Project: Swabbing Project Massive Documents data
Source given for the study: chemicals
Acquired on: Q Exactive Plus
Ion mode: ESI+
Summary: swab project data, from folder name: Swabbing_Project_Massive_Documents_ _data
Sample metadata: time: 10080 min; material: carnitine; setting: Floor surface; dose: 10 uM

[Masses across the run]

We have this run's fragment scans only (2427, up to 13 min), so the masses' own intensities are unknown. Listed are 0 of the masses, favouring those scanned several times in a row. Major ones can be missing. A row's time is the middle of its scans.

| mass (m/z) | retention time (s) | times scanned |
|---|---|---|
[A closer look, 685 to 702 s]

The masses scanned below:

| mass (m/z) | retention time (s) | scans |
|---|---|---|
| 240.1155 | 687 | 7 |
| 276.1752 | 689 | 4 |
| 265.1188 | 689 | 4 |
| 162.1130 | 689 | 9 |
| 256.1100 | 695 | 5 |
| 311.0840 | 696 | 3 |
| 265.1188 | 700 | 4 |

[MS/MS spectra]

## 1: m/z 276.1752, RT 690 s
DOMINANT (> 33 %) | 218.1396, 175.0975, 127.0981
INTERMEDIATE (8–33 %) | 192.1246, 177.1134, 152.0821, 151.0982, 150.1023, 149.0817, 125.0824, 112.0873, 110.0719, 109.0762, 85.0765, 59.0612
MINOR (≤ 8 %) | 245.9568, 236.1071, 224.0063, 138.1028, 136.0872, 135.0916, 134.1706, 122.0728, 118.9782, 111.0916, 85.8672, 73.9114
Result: Small ions: 111.0916 C6H11N2+, 85.0765 C4H9N2+, 59.0612 C2H7N2+. No confident formula. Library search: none.

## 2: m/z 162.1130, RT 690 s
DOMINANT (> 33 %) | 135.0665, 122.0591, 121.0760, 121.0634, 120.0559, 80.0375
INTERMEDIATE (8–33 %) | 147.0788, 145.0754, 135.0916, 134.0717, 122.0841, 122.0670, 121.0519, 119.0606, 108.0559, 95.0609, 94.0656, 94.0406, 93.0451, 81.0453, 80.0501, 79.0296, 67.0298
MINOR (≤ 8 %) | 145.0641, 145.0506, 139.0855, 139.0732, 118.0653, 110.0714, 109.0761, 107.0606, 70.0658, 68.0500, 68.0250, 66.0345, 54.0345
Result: Tentative composition C7H16NO3+. The call may need more than this one scan. Some main peaks are unassigned, so the spectrum may be mixed.

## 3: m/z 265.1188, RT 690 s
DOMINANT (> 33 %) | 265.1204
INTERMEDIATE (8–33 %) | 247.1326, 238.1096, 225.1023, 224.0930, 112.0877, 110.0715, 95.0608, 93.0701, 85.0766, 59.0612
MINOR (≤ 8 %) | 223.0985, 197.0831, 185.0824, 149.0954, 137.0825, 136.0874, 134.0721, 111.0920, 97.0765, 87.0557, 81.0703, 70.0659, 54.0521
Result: Tentative composition C13H17N2O4+. A better scan would help confirm this.
Peaks:
  265.1204: C13H17N2O4+ (precursor)
  224.0930: C11H14NO4+ loss of C2H3N
  185.0824: C9H13O4+ loss of C4H4N2
  149.0954: C10H13O+
  137.0825: C8H11NO+•
  136.0874: C9H12O+•
  134.0721: C9H10O+•
  111.0920: C6H11N2+
  97.0765: C5H9N2+
  95.0608: C5H7N2+
  93.0701: C7H9+
  87.0557: C3H7N2O+
  85.0766: C4H9N2+
  81.0703: C6H9+
  70.0659: C4H8N+
  59.0612: C2H7N2+

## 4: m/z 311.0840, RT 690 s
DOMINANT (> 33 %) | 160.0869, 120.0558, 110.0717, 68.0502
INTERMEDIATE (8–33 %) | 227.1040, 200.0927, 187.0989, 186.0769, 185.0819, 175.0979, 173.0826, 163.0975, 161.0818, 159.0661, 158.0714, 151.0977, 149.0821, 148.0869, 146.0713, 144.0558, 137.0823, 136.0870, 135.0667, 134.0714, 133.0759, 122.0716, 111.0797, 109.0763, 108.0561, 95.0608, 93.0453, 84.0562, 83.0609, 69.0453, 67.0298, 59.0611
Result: Small ions: 133.0759 C8H9N2+, 109.0763 C6H9N2+, 95.0608 C5H7N2+, 83.0609 C4H7N2+, 69.0453 C3H5N2+, 68.0502 C4H6N+, 67.0298 C3H3N2+, 59.0611 C2H7N2+. No confident formula. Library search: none.

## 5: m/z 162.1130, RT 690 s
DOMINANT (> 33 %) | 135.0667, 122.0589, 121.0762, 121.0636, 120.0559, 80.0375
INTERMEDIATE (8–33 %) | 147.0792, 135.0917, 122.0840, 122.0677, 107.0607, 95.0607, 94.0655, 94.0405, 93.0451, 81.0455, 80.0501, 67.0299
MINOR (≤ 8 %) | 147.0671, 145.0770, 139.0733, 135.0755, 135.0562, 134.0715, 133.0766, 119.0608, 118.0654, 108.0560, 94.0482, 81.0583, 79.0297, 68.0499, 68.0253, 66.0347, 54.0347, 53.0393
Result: Tentative composition C7H16NO3+. The call may need more than this one scan. Some main peaks are unassigned, so the spectrum may be mixed.

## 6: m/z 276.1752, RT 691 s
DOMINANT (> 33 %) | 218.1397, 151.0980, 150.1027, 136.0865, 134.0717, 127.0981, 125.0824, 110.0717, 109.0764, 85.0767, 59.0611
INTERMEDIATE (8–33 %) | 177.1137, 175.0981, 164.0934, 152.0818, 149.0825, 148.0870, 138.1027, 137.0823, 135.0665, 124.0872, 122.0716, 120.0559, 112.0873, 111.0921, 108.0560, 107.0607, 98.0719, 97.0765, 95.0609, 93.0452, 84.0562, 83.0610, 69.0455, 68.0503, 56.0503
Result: Small ions: 111.0921 C6H11N2+, 97.0765 C5H9N2+, 85.0767 C4H9N2+, 83.0610 C4H7N2+, 69.0455 C3H5N2+, 68.0503 C4H6N+, 59.0611 C2H7N2+, 56.0503 C3H6N+. No confident formula. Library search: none.

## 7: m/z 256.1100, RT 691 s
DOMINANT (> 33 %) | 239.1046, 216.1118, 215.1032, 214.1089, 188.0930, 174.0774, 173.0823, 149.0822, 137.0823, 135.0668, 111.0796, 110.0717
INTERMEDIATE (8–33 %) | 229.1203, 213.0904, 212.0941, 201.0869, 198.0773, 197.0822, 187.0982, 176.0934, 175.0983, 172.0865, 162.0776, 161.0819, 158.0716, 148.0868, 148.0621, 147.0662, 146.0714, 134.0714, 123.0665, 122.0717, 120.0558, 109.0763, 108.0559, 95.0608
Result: Reads as magnesium adduct ion (MgC18H16+).

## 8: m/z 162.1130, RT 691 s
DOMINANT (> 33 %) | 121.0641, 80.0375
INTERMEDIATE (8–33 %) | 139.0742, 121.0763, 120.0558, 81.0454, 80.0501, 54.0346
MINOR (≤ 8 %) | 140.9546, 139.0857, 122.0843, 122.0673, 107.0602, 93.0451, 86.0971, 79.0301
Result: Tentative composition C7H16NO3+. The call may need more than this one scan. Some main peaks are unassigned, so the spectrum may be mixed.

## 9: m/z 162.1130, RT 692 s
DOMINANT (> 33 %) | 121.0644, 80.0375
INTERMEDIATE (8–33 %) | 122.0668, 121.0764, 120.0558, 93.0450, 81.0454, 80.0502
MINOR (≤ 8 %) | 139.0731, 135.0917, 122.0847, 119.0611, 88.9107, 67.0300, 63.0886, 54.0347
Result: Tentative composition C7H16NO3+. The call may need more than this one scan. Some main peaks are unassigned, so the spectrum may be mixed.

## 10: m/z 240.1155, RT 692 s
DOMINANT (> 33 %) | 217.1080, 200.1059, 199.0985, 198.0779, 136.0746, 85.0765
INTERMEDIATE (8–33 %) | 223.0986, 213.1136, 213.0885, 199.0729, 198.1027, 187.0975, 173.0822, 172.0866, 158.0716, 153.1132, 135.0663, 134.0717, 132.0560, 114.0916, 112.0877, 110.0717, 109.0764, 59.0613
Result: Reads as calcium adduct ion (CaC10H20N2O2+).

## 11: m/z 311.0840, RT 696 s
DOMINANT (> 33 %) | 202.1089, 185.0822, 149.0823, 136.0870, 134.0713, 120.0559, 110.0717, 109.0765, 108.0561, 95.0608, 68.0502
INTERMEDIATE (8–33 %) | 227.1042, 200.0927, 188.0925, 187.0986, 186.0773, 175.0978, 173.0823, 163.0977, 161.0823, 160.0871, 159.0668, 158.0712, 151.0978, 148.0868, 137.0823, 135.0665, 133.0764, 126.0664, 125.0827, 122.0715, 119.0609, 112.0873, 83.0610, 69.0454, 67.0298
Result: Small ions: 109.0765 C6H9N2+, 95.0608 C5H7N2+, 83.0610 C4H7N2+, 69.0454 C3H5N2+, 68.0502 C4H6N+, 67.0298 C3H3N2+. No confident formula. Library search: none.

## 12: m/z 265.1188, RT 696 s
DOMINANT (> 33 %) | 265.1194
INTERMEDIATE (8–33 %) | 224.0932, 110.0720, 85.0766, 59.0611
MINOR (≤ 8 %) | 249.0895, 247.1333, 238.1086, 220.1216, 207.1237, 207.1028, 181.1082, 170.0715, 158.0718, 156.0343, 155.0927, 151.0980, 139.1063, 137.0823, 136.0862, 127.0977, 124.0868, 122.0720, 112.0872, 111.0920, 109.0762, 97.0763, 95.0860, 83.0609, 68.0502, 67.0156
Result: Tentative composition C13H17N2O4+. A better scan would help confirm this.
Peaks:
  265.1194: C13H17N2O4+ (precursor)
  238.1086: C12H16NO4+ loss of HCN
  224.0932: C11H14NO4+ loss of C2H3N
  220.1216: C12H16N2O2+•
  207.1028: C12H15O3+ loss of CH2N2O
  158.0718: C11H10O+•
  122.0720: C8H10O+•
  111.0920: C6H11N2+
  109.0762: C6H9N2+
  97.0763: C5H9N2+
  95.0860: C7H11+
  85.0766: C4H9N2+
  83.0609: C4H7N2+
  68.0502: C4H6N+
  59.0611: C2H7N2+

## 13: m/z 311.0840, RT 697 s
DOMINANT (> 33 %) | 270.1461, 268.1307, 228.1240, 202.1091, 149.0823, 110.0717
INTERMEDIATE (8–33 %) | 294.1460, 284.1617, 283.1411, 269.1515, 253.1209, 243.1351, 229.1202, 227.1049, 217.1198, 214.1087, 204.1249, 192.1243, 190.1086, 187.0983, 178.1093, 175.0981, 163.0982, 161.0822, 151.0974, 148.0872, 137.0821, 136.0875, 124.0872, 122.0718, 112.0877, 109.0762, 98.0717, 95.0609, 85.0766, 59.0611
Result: Small ions: 109.0762 C6H9N2+, 95.0609 C5H7N2+, 85.0766 C4H9N2+, 59.0611 C2H7N2+. No confident formula. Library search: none.

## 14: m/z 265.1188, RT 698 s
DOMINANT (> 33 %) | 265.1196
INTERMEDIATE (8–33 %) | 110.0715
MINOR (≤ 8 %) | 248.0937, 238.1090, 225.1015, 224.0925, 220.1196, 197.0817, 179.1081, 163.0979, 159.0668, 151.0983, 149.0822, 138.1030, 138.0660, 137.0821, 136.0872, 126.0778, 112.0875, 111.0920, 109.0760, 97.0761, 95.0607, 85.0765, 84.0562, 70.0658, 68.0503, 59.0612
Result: Tentative composition C13H17N2O4+.
Peaks:
  265.1196: C13H17N2O4+ (precursor)
  248.0937: C13H14NO4+ loss of NH3
  238.1090: C12H16NO4+ loss of HCN
  224.0925: C11H14NO4+ loss of C2H3N
  220.1196: C12H16N2O2+•
  197.0817: C10H13O4+ loss of C3H4N2
  179.1081: C11H15O2+ loss of C2H2N2O2
  151.0983: C9H13NO+•
  137.0821: C5H13O4+
  111.0920: C6H11N2+
  109.0760: C6H9N2+
  97.0761: C5H9N2+
  95.0607: C5H7N2+
  85.0765: C4H9N2+
  70.0658: C4H8N+
  68.0503: C4H6N+
  59.0612: C2H7N2+

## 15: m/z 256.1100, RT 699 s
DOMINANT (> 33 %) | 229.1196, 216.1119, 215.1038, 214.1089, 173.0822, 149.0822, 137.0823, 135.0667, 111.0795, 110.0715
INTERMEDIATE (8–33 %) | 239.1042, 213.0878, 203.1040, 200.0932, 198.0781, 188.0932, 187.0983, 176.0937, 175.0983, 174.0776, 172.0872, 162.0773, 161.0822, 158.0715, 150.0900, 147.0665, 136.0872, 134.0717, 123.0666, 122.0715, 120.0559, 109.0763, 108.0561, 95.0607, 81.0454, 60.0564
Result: Reads as magnesium adduct ion (MgC18H16+).

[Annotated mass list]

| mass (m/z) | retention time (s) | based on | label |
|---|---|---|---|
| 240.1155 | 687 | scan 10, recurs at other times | probably a calcium adduct ion (perhaps background, or a peak's tail) |
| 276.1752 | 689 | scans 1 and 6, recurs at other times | unlabelled (perhaps background, or a peak's tail) |
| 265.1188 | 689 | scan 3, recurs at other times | tentatively C13H17N2O4+ (perhaps background, or a peak's tail) |
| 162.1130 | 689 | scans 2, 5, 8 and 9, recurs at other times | tentatively C7H16NO3+ (the spectrum may be mixed) (perhaps background, or a peak's tail) |
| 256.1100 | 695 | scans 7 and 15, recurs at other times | probably a magnesium adduct ion (perhaps background, or a peak's tail) |
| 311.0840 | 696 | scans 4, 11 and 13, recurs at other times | unlabelled (perhaps background, or a peak's tail) |
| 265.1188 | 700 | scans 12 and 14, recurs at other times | tentatively C13H17N2O4+ (perhaps background, or a peak's tail) |